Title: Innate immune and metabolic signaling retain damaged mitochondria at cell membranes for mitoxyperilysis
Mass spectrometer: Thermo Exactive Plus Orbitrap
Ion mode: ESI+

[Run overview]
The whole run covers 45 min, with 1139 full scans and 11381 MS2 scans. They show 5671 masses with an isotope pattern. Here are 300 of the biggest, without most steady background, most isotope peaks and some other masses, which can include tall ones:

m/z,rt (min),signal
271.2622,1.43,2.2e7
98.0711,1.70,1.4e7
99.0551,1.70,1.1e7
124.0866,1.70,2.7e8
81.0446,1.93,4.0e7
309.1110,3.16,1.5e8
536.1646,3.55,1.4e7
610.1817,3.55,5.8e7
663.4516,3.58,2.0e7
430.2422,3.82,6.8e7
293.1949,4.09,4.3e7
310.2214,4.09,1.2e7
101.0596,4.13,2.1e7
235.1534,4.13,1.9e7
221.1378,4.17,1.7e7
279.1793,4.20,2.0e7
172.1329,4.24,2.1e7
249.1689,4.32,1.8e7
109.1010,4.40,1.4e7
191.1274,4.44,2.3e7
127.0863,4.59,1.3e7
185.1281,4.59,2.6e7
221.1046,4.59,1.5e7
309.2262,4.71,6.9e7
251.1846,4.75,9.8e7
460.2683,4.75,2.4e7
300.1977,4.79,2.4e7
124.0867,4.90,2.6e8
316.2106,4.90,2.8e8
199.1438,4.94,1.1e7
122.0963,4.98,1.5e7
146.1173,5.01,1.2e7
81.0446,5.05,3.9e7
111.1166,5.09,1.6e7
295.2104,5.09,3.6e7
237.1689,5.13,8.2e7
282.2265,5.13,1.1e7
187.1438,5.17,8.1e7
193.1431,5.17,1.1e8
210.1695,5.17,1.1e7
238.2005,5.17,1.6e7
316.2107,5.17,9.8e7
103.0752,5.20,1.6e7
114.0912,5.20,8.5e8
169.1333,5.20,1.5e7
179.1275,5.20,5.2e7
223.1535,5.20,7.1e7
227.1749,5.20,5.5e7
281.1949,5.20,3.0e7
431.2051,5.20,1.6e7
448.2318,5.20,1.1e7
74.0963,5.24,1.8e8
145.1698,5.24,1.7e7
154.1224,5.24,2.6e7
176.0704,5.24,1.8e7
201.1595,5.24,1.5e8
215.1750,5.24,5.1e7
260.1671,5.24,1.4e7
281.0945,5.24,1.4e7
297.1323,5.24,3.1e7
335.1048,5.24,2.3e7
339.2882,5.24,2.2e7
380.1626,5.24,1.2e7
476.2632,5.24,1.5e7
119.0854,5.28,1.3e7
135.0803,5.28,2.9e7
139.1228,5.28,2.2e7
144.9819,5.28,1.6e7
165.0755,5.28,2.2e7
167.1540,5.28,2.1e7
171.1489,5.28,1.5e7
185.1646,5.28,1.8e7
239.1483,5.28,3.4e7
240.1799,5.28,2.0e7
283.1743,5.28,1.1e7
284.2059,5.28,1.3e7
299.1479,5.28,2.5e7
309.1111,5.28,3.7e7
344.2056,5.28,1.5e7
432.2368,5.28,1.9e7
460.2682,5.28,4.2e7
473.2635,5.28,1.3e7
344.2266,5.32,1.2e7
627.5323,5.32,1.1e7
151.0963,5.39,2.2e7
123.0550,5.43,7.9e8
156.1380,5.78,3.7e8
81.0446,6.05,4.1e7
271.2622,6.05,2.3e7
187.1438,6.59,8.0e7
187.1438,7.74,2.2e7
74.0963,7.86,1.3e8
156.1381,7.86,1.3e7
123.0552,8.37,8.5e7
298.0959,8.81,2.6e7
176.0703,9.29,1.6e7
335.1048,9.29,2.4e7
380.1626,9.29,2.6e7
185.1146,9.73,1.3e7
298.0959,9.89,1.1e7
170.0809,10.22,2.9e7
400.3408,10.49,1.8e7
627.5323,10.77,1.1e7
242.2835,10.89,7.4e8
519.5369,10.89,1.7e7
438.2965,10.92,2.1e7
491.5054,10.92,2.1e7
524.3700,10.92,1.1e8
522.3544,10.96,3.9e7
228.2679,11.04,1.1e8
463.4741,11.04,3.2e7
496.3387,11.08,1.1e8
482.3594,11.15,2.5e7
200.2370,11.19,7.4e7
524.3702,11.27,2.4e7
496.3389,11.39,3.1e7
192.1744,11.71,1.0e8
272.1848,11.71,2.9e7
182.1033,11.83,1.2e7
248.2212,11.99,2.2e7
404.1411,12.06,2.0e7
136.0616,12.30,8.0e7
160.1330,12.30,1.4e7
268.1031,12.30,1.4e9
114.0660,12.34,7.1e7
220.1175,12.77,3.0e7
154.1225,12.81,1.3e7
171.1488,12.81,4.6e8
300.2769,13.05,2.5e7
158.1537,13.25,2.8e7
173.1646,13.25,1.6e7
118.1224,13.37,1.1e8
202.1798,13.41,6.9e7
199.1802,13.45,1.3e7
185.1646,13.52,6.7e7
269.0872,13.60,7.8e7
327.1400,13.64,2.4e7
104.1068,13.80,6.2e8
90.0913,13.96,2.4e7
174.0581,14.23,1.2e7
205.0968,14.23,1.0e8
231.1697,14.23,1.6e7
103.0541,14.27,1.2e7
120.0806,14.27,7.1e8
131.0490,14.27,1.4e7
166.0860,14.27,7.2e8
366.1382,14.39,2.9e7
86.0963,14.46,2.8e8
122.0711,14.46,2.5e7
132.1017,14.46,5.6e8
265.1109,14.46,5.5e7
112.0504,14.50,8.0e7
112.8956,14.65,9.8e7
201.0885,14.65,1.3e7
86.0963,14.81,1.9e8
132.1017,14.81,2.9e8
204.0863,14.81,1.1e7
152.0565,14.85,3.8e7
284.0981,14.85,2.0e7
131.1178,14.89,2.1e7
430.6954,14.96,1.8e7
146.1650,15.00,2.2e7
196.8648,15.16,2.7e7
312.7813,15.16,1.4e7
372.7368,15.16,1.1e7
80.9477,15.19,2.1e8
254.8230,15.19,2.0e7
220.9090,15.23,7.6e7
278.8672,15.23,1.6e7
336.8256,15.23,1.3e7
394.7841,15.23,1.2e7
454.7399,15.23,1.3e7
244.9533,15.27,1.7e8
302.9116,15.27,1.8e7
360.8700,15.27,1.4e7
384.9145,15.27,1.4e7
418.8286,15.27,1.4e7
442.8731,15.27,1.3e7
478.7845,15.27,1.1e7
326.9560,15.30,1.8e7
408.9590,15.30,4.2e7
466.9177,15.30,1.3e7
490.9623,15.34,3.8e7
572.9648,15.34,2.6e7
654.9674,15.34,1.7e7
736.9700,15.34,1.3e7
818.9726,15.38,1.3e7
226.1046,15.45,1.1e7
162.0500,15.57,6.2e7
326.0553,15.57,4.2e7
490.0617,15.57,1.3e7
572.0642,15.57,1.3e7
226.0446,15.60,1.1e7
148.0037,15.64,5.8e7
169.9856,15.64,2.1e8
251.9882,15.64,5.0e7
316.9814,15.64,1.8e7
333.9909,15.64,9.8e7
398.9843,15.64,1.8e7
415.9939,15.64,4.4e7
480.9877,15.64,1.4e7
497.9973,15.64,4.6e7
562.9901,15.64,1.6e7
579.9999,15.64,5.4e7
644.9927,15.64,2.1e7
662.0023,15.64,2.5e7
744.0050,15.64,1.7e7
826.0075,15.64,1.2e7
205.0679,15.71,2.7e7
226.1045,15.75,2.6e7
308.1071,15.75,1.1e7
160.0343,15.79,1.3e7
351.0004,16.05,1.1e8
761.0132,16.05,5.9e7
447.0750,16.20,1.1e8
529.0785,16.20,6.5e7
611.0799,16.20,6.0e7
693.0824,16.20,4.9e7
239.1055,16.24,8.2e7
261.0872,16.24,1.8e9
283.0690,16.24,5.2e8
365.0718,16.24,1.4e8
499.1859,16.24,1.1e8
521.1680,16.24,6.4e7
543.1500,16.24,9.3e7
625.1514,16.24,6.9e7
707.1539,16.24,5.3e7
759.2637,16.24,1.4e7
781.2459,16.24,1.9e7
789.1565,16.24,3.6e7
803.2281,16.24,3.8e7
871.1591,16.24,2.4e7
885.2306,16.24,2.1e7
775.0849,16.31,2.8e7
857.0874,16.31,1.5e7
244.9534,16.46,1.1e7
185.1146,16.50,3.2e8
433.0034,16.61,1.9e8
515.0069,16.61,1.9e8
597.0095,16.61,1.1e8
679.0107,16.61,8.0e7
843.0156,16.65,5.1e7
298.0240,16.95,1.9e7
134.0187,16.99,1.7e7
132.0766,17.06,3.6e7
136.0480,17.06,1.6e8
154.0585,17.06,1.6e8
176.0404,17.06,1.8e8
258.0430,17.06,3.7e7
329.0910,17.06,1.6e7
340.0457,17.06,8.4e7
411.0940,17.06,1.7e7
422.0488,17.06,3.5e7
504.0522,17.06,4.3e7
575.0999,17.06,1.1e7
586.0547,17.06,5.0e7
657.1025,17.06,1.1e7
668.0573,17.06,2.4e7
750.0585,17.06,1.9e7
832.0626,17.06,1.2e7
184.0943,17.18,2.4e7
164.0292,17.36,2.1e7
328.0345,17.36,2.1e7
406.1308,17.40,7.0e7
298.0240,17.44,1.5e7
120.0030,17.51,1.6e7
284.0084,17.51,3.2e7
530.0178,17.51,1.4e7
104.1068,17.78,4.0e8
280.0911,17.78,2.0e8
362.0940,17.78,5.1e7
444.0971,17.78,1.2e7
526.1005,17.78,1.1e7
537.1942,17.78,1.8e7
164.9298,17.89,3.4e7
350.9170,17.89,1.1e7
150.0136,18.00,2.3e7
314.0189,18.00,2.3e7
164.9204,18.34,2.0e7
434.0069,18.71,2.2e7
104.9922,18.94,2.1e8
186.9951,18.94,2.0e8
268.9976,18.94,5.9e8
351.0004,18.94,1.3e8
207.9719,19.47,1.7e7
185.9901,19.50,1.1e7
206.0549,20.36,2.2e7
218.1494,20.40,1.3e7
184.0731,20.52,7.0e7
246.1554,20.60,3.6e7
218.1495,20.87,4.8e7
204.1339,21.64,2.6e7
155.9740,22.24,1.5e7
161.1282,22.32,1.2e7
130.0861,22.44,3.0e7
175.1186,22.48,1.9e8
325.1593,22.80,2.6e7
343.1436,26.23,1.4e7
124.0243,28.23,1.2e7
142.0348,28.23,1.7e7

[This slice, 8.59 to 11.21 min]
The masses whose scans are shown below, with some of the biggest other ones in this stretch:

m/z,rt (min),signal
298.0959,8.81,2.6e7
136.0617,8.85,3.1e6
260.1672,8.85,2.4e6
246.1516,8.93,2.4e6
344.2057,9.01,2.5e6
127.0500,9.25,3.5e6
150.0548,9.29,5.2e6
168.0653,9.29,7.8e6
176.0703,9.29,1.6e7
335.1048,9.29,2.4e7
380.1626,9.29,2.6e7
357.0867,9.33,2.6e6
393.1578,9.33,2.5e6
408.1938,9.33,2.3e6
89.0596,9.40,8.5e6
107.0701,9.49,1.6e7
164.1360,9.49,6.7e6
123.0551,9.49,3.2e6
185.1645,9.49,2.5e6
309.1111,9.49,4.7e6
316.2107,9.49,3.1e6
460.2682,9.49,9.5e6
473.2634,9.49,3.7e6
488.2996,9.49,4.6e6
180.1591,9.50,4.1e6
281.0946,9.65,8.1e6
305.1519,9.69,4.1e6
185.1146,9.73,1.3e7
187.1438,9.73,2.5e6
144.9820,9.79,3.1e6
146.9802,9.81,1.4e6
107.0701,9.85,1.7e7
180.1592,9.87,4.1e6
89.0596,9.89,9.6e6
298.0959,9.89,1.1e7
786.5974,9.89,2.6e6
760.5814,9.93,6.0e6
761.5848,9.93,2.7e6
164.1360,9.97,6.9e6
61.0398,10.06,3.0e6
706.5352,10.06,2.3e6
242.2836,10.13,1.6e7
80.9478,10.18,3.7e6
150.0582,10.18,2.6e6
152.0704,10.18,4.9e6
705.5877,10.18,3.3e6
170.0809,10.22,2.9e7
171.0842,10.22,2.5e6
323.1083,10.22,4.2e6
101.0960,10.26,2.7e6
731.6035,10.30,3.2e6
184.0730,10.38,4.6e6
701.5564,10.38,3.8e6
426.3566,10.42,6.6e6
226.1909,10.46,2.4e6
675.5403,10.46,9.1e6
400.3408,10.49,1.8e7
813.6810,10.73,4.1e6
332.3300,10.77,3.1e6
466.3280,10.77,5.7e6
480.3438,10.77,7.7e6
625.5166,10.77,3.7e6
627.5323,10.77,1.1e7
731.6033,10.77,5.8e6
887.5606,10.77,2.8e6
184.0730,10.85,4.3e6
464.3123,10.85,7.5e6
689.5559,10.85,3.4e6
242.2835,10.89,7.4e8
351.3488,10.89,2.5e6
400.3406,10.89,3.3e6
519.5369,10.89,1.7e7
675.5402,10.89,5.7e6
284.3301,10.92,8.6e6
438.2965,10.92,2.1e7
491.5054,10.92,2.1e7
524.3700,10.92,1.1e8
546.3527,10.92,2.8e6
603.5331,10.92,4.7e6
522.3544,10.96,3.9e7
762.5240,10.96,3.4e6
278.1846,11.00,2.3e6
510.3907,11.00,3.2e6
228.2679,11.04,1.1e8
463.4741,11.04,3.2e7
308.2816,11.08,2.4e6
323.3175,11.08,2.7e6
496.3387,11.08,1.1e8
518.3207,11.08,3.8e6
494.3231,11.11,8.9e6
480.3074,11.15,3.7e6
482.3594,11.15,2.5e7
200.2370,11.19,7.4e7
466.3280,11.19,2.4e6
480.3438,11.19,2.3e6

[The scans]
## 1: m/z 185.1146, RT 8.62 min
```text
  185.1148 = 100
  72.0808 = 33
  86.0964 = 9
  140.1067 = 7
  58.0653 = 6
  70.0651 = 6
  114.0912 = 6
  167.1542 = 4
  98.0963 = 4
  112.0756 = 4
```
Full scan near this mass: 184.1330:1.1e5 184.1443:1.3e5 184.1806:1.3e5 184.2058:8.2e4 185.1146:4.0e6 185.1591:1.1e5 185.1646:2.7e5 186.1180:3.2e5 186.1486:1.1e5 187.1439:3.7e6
Small ions: 114.0912 C6H12NO+, 112.0756 C6H10NO+.

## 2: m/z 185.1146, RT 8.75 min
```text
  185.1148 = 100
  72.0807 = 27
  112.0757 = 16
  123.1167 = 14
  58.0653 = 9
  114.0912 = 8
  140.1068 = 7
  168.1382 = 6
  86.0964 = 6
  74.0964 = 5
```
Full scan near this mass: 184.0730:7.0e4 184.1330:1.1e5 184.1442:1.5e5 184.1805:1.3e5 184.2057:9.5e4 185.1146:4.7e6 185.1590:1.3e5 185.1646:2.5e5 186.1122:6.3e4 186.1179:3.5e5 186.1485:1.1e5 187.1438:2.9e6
Small ions: 140.1068 C8H14NO+, 114.0912 C6H12NO+, 112.0757 C6H10NO+, 74.0964 C4H12N+.

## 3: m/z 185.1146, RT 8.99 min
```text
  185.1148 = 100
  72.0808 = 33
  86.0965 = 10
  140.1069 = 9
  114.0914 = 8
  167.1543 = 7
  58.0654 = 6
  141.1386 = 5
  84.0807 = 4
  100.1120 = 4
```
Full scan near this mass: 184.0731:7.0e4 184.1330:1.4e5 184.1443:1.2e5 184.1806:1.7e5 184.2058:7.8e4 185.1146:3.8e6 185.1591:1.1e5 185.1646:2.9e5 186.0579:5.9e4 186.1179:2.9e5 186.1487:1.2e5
Small ions: 140.1069 C8H14NO+, 114.0914 C6H12NO+.

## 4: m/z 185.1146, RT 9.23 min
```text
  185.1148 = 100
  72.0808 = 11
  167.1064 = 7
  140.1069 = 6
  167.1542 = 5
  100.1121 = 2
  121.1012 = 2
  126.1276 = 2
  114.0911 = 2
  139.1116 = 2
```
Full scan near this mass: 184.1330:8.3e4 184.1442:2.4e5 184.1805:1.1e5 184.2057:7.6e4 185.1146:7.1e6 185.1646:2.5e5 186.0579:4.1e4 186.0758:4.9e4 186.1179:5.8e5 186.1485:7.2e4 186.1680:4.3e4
Small ions: 140.1069 C8H14NO+.

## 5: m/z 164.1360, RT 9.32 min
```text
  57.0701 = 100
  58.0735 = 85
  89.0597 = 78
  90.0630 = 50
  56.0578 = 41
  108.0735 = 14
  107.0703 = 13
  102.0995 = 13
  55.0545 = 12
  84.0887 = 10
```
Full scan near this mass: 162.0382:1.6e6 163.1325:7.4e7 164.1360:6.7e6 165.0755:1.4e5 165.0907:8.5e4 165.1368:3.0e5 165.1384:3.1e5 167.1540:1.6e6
Neutral losses: C4H8 to 108.0735.

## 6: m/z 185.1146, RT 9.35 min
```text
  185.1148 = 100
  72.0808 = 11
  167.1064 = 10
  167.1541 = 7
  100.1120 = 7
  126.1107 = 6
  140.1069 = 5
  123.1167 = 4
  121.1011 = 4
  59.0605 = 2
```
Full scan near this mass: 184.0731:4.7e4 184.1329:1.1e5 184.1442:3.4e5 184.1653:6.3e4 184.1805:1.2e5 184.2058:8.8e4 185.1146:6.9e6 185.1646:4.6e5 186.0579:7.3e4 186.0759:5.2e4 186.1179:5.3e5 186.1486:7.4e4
Small ions: 140.1069 C8H14NO+.

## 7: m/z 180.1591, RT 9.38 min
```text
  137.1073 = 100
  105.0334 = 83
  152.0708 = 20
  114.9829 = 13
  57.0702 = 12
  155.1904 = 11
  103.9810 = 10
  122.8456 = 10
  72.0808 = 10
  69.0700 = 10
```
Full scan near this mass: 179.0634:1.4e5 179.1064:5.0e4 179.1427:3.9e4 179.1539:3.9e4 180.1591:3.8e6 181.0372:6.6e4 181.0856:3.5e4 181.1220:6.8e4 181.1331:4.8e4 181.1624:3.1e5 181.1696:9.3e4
Unassigned.

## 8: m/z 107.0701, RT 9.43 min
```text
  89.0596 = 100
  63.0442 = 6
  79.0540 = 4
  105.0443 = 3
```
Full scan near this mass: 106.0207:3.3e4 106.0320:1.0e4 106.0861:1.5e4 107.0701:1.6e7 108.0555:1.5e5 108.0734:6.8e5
Tentatively Diethylene glycol, OCCOCCO or a related isomer (C4H10O3, [M+H]+). Class: Organooxygen compounds.
Structure candidates for C4H10O3 [M+H]+, most likely first: Diethylene glycol, OCCOCCO: 47%; something else: 53%
Annotated peaks: 89.0596: C4H9O2+ loss of H2O; 63.0442: C2H7O2+ loss of C2H4O

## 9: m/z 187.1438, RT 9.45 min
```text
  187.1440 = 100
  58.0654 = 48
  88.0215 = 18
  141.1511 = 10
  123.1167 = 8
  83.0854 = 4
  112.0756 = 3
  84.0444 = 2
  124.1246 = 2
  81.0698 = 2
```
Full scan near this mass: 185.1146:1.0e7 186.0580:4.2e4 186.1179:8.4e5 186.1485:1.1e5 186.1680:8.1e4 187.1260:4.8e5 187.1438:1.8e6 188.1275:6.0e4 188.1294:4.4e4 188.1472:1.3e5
Tentatively 2,2,6,6-tetramethyl-4-nitropiperidine, CC1(C)CC([N+](=O)[O-])CC(C)(C)N1 (C9H18N2O2, [M+H]+).
Structure candidates for C9H18N2O2 [M+H]+, most likely first: 2,2,6,6-tetramethyl-4-nitropiperidine, CC1(C)CC([N+](=O)[O-])CC(C)(C)N1: 61%; something else: 39%
Annotated peaks: 187.1440: C9H19N2O2+ (precursor); 112.0756: C6H10NO+ loss of C3H9NO; 84.0444: C4H6NO+; 83.0854: C6H11+; 58.0654: C3H8N+

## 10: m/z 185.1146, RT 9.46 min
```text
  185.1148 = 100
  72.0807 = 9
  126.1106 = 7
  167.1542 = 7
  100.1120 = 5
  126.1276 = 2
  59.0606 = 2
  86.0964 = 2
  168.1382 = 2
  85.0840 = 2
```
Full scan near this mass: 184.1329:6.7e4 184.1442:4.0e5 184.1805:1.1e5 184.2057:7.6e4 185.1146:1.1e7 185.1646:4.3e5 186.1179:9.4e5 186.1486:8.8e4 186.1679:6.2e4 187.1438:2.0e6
No annotation.

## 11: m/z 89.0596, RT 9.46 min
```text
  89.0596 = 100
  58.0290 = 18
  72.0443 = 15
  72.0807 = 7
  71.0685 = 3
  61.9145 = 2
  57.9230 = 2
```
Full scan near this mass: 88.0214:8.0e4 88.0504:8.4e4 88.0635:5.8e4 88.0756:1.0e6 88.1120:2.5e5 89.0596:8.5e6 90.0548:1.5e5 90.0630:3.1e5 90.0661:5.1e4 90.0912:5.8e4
Ion formula probably C4H9O2+. May be an in-source fragment.

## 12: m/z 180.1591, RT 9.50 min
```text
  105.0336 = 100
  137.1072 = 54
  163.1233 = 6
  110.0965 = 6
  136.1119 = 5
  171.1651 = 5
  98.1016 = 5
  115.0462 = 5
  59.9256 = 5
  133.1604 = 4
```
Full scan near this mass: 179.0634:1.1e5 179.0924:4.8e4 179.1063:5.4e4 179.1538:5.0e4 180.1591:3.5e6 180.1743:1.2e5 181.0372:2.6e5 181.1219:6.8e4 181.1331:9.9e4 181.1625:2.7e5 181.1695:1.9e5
No confident match or formula.

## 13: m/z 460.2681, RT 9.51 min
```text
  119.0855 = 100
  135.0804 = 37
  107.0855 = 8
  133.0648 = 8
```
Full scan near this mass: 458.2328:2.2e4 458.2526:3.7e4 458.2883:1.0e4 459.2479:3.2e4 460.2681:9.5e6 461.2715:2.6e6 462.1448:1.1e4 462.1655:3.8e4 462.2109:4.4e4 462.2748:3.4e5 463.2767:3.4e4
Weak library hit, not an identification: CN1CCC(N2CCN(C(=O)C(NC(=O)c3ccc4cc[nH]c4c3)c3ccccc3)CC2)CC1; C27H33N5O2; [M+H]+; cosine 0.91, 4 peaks. Candidate ion formulas, none certain: C26H38NO6+, score 0.88. Assuming C26H38NO6+: assigned product ions: 135.0804 C9H11O+, 133.0648 C9H9O+, 119.0855 C9H11+, 107.0855 C8H11+.

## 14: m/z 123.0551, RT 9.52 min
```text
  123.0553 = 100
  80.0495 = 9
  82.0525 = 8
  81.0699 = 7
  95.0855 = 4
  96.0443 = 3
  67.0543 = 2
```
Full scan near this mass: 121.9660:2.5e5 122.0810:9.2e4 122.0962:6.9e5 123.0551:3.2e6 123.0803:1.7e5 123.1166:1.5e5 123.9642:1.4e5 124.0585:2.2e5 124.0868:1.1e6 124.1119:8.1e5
Likely Nicotinamide, NC(=O)c1cccnc1 (C6H6N2O, [M+H]+). Class: Pyridines and derivatives.
Structure candidates for C6H6N2O [M+H]+, most likely first: Nicotinamide, NC(=O)c1cccnc1: 87%; Isonicotinamide, NC(=O)c1ccncc1: 5%; something else: 8%
Annotated peaks: 123.0553: C6H7N2O+ (precursor); 96.0443: C5H6NO+ loss of HCN; 80.0495: C5H6N+ loss of HNCO; 67.0543: C5H7+ loss of CN2O

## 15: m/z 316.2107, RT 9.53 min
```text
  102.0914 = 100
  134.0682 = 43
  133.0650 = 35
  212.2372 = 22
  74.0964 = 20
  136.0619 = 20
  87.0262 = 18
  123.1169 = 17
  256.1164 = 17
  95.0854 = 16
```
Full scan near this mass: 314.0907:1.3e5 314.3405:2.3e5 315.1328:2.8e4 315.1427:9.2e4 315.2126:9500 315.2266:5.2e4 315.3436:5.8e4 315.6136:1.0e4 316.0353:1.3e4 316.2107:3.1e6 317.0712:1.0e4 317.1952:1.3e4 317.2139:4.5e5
Ion formula probably C16H30NO5+.
Annotated peaks: 133.0650: C9H9O+; 123.1169: C9H15+; 102.0914: C5H12NO+; 95.0854: C7H11+; 74.0964: C4H12N+

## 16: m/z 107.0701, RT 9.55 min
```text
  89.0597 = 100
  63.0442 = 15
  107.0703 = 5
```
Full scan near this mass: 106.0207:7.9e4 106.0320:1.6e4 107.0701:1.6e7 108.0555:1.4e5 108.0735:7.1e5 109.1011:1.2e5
Tentatively Diethylene glycol, OCCOCCO or a related isomer (C4H10O3, [M+H]+). Class: Organooxygen compounds.
Structure candidates for C4H10O3 [M+H]+, most likely first: Diethylene glycol, OCCOCCO: 47%; something else: 53%
Annotated peaks: 107.0703: C4H11O3+ (precursor); 89.0597: C4H9O2+ loss of H2O; 63.0442: C2H7O2+ loss of C2H4O

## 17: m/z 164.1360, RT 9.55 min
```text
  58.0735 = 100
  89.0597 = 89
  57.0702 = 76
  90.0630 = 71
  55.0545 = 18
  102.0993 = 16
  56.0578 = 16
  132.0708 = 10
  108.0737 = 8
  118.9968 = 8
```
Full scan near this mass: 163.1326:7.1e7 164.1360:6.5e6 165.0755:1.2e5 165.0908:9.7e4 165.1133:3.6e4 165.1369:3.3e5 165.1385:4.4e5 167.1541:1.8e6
Not annotated.

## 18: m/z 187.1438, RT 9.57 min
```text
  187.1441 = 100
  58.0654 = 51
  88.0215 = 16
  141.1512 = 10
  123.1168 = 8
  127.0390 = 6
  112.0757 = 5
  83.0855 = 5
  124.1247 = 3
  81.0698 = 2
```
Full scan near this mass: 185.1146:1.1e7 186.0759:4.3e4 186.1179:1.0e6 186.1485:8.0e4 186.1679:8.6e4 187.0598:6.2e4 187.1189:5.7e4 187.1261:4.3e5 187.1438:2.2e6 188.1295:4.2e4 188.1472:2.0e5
Tentatively 2,2,6,6-tetramethyl-4-nitropiperidine, CC1(C)CC([N+](=O)[O-])CC(C)(C)N1 (C9H18N2O2, [M+H]+).
Structure candidates for C9H18N2O2 [M+H]+, most likely first: 2,2,6,6-tetramethyl-4-nitropiperidine, CC1(C)CC([N+](=O)[O-])CC(C)(C)N1: 60%; something else: 40%
Annotated peaks: 187.1441: C9H19N2O2+ (precursor); 112.0757: C6H10NO+ loss of C3H9NO; 83.0855: C6H11+; 81.0698: C6H9+; 58.0654: C3H8N+

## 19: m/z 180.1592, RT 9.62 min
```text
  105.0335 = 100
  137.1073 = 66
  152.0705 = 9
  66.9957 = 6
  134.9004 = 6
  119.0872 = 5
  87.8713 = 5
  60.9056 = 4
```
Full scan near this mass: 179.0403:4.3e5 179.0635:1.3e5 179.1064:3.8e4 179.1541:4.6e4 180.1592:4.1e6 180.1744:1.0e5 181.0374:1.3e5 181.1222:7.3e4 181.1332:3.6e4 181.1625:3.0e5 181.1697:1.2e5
No annotation.

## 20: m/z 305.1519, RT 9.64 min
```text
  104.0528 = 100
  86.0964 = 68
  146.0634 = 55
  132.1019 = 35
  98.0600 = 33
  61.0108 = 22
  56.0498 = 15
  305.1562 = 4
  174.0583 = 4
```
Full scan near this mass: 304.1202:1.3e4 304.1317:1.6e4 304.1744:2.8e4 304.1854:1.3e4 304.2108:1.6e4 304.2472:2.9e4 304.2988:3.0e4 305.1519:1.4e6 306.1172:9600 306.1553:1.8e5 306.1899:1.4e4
Tentatively N-acetyl-methionyl-leucine, CSCCC(NC(C)=O)C(=O)NC(CC(C)C)C(=O)O or a related isomer (C13H24N2O4S, [M+H]+). Class: Carboxylic acids and derivatives.
Structure candidates for C13H24N2O4S [M+H]+, most likely first: N-acetyl-methionyl-leucine, CSCCC(NC(C)=O)C(=O)NC(CC(C)C)C(=O)O: 42%; N-acetyl-methionyl-isoleucine, CCC(C)C(NC(=O)C(CCSC)NC(C)=O)C(=O)O: 10%; something else: 48%
Annotated peaks: 305.1562: C13H25N2O4S+ (precursor); 146.0634: C6H12NOS+; 132.1019: C6H14NO2+; 104.0528: C4H10NS+; 98.0600: C5H8NO+; 86.0964: C5H12N+; 61.0108: C2H5S+; 56.0498: C3H6N+

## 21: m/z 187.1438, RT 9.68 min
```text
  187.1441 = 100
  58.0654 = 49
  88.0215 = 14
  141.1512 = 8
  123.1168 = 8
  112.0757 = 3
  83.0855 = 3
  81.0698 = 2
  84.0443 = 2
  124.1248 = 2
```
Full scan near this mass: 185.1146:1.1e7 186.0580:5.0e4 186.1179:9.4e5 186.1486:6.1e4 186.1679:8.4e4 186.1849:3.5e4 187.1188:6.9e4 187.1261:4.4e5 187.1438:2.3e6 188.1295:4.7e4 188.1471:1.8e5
Tentatively 2,2,6,6-tetramethyl-4-nitropiperidine, CC1(C)CC([N+](=O)[O-])CC(C)(C)N1 (C9H18N2O2, [M+H]+).
Structure candidates for C9H18N2O2 [M+H]+, most likely first: 2,2,6,6-tetramethyl-4-nitropiperidine, CC1(C)CC([N+](=O)[O-])CC(C)(C)N1: 61%; something else: 39%
Annotated peaks: 187.1441: C9H19N2O2+ (precursor); 112.0757: C6H10NO+ loss of C3H9NO; 84.0443: C4H6NO+; 83.0855: C6H11+; 81.0698: C6H9+; 58.0654: C3H8N+

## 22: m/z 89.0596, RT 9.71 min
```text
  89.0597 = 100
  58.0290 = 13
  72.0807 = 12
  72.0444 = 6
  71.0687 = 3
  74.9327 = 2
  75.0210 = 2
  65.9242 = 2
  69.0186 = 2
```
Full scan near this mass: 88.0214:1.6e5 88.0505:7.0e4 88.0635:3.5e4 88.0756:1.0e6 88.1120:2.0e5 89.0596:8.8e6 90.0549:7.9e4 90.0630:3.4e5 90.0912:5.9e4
Ion formula probably C4H9O2+. May be an in-source fragment.

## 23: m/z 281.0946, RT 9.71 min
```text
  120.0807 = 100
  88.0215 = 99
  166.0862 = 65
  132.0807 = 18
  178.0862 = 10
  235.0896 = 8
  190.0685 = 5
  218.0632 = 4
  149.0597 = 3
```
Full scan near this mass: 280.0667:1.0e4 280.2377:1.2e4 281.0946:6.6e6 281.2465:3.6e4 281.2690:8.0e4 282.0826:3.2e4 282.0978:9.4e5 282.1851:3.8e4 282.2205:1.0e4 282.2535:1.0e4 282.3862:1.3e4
Tentatively 3-phenyl-2-(1,3-thiazolidine-4-carbonylamino)propanoic acid, O=C(O)C(Cc1ccccc1)NC(=O)C1CSCN1 or a related isomer (C13H16N2O3S, [M+H]+). Class: Carboxylic acids and derivatives.
Annotated peaks: 235.0896: C12H15N2OS+ loss of CH2O2; 218.0632: C12H12NOS+ loss of CH5NO2; 190.0685: C11H12NS+ loss of C2H5NO3; 178.0862: C10H12NO2+; 166.0862: C9H12NO2+; 132.0807: C9H10N+; 120.0807: C8H10N+; 88.0215: C3H6NS+

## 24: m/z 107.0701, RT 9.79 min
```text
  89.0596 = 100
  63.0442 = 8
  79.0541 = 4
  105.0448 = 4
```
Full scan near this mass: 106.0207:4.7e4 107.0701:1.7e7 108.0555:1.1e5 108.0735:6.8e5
Tentatively Diethylene glycol, OCCOCCO or a related isomer (C4H10O3, [M+H]+). Class: Organooxygen compounds.
Structure candidates for C4H10O3 [M+H]+, most likely first: Diethylene glycol, OCCOCCO: 47%; something else: 53%
Annotated peaks: 89.0596: C4H9O2+ loss of H2O; 63.0442: C2H7O2+ loss of C2H4O

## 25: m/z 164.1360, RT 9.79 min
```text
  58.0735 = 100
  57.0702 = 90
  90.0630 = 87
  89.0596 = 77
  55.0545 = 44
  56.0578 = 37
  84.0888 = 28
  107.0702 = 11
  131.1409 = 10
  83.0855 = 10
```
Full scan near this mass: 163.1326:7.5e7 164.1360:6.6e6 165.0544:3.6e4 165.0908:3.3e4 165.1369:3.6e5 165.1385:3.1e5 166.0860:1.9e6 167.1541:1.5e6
Unknown.

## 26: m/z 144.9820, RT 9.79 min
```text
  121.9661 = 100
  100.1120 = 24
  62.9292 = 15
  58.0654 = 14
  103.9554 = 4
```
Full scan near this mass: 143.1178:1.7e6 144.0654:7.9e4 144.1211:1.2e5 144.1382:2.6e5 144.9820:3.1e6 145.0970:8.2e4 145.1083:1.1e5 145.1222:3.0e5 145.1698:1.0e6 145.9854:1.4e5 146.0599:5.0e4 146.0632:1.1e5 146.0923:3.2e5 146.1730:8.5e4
Ion formula probably C5H2N2NaS+. This spectrum alone may not be enough to confirm it. Some main peaks are unassigned, so the spectrum may be mixed.

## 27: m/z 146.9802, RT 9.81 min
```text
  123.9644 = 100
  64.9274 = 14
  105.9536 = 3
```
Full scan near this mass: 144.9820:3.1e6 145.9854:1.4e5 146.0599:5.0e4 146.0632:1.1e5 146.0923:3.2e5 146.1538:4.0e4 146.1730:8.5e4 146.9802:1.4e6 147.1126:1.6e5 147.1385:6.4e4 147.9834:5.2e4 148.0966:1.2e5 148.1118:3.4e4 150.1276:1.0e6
Probably not a sample metabolite as such: magnesium adduct ion, MgC2H4N2O2Cl+.

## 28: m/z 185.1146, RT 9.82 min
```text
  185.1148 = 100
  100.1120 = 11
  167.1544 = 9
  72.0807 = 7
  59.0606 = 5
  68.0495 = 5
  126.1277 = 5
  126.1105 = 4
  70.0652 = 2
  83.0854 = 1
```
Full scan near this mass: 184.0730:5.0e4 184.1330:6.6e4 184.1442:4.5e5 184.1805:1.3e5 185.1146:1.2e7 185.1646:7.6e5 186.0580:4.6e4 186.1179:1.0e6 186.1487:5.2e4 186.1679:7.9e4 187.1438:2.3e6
Unassigned.

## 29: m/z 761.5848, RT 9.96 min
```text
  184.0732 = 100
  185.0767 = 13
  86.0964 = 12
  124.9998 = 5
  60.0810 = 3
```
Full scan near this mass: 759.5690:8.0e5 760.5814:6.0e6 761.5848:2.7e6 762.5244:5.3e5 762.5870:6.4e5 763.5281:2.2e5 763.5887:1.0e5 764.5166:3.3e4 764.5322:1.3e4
Probably PC 34:1, C42H82NO8P, as [M+H]+. The selected precursor is its M+1 isotope peak.

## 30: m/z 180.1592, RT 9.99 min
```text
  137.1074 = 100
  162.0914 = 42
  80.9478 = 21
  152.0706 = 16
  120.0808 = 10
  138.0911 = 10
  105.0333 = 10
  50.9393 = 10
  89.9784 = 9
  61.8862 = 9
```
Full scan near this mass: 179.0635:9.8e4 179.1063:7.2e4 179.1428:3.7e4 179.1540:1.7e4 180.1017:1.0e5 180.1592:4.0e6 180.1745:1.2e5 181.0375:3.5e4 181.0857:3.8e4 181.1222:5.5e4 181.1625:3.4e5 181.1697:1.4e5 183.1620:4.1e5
No annotation.

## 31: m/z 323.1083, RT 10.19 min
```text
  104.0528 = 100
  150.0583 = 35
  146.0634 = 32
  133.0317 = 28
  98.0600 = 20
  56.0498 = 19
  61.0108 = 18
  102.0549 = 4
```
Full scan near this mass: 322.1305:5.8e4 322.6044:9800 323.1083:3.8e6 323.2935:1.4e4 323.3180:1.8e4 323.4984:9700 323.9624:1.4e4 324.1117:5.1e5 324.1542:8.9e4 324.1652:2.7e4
Likely CSCCC(NC(=O)C(CCSC)NC(C)=O)C(=O)O or a close isomer (C12H22N2O4S2, [M+H]+). Class: Carboxylic acids and derivatives.
Annotated peaks: 150.0583: C5H12NO2S+; 146.0634: C6H12NOS+; 133.0317: C5H9O2S+; 104.0528: C4H10NS+; 102.0549: C4H8NO2+; 98.0600: C5H8NO+; 61.0108: C2H5S+; 56.0498: C3H6N+

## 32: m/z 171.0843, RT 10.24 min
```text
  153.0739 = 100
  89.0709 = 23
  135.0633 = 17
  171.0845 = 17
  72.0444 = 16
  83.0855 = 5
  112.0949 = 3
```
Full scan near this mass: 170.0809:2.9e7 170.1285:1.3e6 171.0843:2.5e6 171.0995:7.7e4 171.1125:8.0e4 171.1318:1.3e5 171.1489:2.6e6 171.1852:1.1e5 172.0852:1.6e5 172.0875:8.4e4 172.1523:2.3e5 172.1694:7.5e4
Ion formula C8H12NO3+; adduct and structure open. The selected precursor is its M+1 isotope peak. The spectrum may be mixed.

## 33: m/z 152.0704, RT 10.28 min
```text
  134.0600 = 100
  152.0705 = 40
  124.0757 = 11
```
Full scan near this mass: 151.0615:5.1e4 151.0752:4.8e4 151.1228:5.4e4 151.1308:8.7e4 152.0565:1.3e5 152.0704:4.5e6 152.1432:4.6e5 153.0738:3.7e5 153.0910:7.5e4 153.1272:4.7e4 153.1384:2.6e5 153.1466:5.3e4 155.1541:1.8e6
Ion formula C8H10NO2+; adduct and structure open.
Annotated peaks: 152.0705: C8H10NO2+ (precursor); 134.0600: C8H8NO+ loss of H2O; 124.0757: C7H10NO+ loss of CO

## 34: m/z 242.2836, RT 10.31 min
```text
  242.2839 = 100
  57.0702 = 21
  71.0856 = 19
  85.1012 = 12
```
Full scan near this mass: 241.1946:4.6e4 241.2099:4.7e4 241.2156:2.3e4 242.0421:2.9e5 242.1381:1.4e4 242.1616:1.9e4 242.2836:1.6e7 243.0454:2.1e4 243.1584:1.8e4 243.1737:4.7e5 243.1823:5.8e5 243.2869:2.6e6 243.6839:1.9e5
Ion formula C16H36N+; adduct and structure open. Class: Organonitrogen compounds.
Annotated peaks: 242.2839: C16H36N+ (precursor); 85.1012: C6H13+; 71.0856: C5H11+; 57.0702: C4H9+

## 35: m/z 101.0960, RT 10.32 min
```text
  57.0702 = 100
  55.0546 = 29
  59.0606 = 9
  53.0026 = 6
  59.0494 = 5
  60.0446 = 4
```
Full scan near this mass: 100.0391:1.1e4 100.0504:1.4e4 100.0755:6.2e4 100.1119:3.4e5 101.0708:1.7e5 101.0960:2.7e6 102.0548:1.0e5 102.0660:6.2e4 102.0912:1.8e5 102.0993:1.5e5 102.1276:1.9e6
Ion C6H13O+, likely [M+H]+ of C6H12O; structure open. Class: Organooxygen compounds.
Structure candidates, most likely first: n-Butyl vinyl ether, C=COCCCC as [M+H]+: 9%; 2-Butoxyethanol, CCCCOCCO as [M+H-H2O]+: 4%; 1-ethenoxy-2-methylpropane, C=COCC(C)C as [M+H]+: 4%; 3-methylpentanal, CCC(C)CC=O as [M+H]+: 3%; 3,3-Dimethylbutyraldehyde, CC(C)(C)CC=O as [M+H]+: 3%; something else: 77%
Annotated peaks: 59.0494: C3H7O+ loss of C3H6; 57.0702: C4H9+ loss of C2H4O; 55.0546: C4H7+ loss of C2H6O

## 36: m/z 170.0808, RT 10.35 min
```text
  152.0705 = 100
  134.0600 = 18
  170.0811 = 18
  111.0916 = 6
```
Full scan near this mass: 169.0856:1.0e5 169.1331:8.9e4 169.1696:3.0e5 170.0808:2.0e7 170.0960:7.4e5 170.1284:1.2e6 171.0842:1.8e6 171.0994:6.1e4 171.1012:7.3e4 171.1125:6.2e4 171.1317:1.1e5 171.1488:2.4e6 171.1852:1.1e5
pyridoxine, Cc1ncc(CO)c(CO)c1O; C8H11NO3, [M+H]+. No standard was run. Class: Pyridines and derivatives.
Structure candidates for C8H11NO3 [M+H]+, most likely first: pyridoxine, Cc1ncc(CO)c(CO)c1O: 91%; something else: 9%
Annotated peaks: 170.0811: C8H12NO3+ (precursor); 152.0705: C8H10NO2+ loss of H2O; 134.0600: C8H8NO+ loss of 2 H2O

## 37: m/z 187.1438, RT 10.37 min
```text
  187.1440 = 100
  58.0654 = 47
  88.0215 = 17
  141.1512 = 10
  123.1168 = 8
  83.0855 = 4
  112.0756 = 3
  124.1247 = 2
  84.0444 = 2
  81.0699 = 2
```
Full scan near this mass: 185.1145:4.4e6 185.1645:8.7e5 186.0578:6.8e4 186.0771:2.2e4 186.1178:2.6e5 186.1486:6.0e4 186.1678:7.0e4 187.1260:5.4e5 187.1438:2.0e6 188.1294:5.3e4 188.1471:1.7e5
Tentatively 2,2,6,6-tetramethyl-4-nitropiperidine, CC1(C)CC([N+](=O)[O-])CC(C)(C)N1 (C9H18N2O2, [M+H]+).
Structure candidates for C9H18N2O2 [M+H]+, most likely first: 2,2,6,6-tetramethyl-4-nitropiperidine, CC1(C)CC([N+](=O)[O-])CC(C)(C)N1: 61%; something else: 39%
Annotated peaks: 187.1440: C9H19N2O2+ (precursor); 112.0756: C6H10NO+ loss of C3H9NO; 84.0444: C4H6NO+; 83.0855: C6H11+; 58.0654: C3H8N+

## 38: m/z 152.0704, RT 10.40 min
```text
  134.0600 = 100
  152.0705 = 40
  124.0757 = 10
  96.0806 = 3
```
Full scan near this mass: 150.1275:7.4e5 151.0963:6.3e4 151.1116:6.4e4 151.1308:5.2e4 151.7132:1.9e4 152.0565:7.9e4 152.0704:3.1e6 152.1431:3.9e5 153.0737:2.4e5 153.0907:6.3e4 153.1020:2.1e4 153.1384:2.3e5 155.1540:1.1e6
Comes out with scan 36, and the two masses fit one molecule, C8H11NO3, as [M+H]+ there and [M+H-H2O]+ here. That would make the ion C8H10NO2+.
Annotated peaks: 152.0705: C8H10NO2+ (precursor); 134.0600: C8H8NO+ loss of H2O; 124.0757: C7H10NO+ loss of CO

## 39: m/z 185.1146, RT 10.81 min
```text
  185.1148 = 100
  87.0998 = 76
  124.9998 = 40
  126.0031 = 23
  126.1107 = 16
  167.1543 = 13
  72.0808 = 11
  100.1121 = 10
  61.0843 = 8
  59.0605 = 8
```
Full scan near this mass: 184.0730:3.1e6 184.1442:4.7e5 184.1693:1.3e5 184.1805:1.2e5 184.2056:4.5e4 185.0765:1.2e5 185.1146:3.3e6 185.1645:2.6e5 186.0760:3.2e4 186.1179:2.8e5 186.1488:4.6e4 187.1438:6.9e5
Unknown.

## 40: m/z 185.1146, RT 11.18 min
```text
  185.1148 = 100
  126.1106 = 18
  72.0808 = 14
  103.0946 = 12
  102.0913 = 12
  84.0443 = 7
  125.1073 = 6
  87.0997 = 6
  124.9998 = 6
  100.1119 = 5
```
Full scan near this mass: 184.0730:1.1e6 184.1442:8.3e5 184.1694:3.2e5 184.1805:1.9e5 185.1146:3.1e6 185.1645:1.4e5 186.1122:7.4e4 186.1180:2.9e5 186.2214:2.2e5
Small ions: 125.1073 C7H13N2+.

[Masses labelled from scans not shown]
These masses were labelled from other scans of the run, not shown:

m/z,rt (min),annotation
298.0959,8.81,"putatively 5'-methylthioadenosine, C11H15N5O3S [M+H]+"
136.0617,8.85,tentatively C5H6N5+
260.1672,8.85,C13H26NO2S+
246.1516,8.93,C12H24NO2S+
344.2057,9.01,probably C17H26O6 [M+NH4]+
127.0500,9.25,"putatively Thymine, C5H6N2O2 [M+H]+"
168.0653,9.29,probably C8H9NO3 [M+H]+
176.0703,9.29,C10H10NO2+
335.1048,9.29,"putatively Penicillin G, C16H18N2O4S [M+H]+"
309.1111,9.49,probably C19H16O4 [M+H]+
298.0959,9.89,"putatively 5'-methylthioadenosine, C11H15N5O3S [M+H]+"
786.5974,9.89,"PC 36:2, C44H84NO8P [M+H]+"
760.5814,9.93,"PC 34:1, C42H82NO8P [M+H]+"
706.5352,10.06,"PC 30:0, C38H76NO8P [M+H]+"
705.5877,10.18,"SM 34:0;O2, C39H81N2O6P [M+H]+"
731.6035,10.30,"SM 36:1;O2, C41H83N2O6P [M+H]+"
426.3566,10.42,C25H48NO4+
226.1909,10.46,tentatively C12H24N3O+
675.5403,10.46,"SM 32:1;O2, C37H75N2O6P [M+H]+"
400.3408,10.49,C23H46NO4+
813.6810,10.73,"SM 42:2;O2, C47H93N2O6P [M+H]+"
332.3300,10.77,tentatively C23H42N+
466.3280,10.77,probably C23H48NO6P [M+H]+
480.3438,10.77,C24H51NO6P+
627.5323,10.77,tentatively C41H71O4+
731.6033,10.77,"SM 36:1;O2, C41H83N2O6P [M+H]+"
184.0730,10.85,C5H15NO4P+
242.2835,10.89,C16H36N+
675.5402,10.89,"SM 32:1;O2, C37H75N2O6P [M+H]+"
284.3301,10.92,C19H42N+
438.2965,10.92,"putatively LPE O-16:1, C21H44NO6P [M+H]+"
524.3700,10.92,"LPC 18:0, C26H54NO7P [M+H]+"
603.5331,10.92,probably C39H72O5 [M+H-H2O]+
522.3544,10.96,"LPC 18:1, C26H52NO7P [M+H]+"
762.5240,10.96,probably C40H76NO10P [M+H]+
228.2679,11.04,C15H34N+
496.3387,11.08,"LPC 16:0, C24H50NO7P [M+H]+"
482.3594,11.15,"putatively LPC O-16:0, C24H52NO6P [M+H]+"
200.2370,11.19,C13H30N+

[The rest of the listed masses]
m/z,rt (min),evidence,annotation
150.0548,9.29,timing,probably [M+H-H2O]+ of the molecule that gives 168.0653 (C8H9NO3)
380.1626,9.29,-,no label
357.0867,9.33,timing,probably [M+Na]+ of the molecule that gives 335.1048 (putatively Penicillin G)
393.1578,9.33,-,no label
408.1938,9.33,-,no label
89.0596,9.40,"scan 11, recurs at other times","tentatively C4H9O2+ (perhaps background, or a peak's tail)"
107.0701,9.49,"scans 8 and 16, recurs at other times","tentatively Diethylene glycol or an isomer, C4H10O3 [M+H]+, usually a lab contaminant (perhaps background, or a peak's tail)"
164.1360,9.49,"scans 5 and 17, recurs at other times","no label (perhaps background, or a peak's tail)"
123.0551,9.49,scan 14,"likely Nicotinamide, C6H6N2O [M+H]+"
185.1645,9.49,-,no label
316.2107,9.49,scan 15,tentatively C16H30NO5+
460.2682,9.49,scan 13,no label
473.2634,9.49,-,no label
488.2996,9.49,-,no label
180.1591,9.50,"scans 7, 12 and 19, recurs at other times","no label (perhaps background, or a peak's tail)"
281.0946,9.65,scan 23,"tentatively 3-phenyl-2-(1,3-thiazolidine-4-carbonylamino)propanoic acid or an isomer, C13H16N2O3S [M+H]+"
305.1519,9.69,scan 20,"tentatively N-acetyl-methionyl-leucine or an isomer, C13H24N2O4S [M+H]+"
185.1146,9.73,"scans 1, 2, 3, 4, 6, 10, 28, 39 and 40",no label
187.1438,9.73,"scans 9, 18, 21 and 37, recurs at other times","tentatively 2,2,6,6-tetramethyl-4-nitropiperidine, C9H18N2O2 [M+H]+, usually a lab contaminant (perhaps background, or a peak's tail)"
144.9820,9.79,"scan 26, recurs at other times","tentatively C5H2N2NaS+ (the spectrum may be mixed) (perhaps background, or a peak's tail)"
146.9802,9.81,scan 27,probably a magnesium adduct ion
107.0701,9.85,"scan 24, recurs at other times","tentatively Diethylene glycol or an isomer, C4H10O3 [M+H]+, usually a lab contaminant (perhaps background, or a peak's tail)"
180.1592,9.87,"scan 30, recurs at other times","no label (perhaps background, or a peak's tail)"
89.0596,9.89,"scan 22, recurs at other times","tentatively C4H9O2+ (perhaps background, or a peak's tail)"
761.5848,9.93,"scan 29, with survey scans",probably an isotope peak of 760.5814
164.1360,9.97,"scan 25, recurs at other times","no label (perhaps background, or a peak's tail)"
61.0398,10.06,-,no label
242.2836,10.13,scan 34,C16H36N+
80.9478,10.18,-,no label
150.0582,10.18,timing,probably an in-source fragment of the molecule that gives 323.1083 (likely CSCCC(NC(=O)C(CCSC)NC(C)=O)C(=O)O or an isomer)
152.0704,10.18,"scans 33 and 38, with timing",probably [M+H-H2O]+ of the molecule that gives 170.0809 (pyridoxine)
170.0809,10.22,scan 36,"pyridoxine, C8H11NO3 [M+H]+"
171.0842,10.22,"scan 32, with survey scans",probably an isotope peak of 170.0809
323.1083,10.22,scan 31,"likely CSCCC(NC(=O)C(CCSC)NC(C)=O)C(=O)O or an isomer, C12H22N2O4S2 [M+H]+"
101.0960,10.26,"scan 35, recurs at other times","probably C6H12O [M+H]+ (perhaps background, or a peak's tail)"
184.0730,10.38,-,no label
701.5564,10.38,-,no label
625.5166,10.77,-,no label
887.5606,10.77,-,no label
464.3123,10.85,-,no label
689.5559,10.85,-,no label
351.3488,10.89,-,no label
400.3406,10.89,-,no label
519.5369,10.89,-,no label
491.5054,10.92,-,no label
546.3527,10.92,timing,probably [M+Na]+ of the molecule that gives 524.3700 (LPC 18:0)
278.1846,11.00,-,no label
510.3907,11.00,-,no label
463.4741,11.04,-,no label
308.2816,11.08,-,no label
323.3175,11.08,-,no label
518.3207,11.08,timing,probably [M+Na]+ of the molecule that gives 496.3387 (LPC 16:0)
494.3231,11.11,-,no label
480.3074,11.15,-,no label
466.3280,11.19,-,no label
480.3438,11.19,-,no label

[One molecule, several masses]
- At 9.29 min, 2 masses probably come from one molecule, putatively Penicillin G (C16H18N2O4S): 335.1048 [M+H]+ and 357.0867 [M+Na]+.
- At 9.29 min, 2 masses probably come from one molecule, C8H9NO3: 168.0653 [M+H]+ and 150.0548 [M+H-H2O]+.
- At 10.22 min, 2 masses probably come from one molecule, pyridoxine (C8H11NO3): 170.0809 [M+H]+ and 152.0704 [M+H-H2O]+.
- At 10.22 min, 2 masses probably come from one molecule, likely CSCCC(NC(=O)C(CCSC)NC(C)=O)C(=O)O or an isomer (C12H22N2O4S2): 323.1083 [M+H]+ and 150.0582 fragment.
- At 10.92 min, 2 masses probably come from one molecule, LPC 18:0 (C26H54NO7P): 524.3700 [M+H]+ and 546.3527 [M+Na]+.
- At 11.08 min, 2 masses probably come from one molecule, LPC 16:0 (C24H50NO7P): 496.3387 [M+H]+ and 518.3207 [M+Na]+.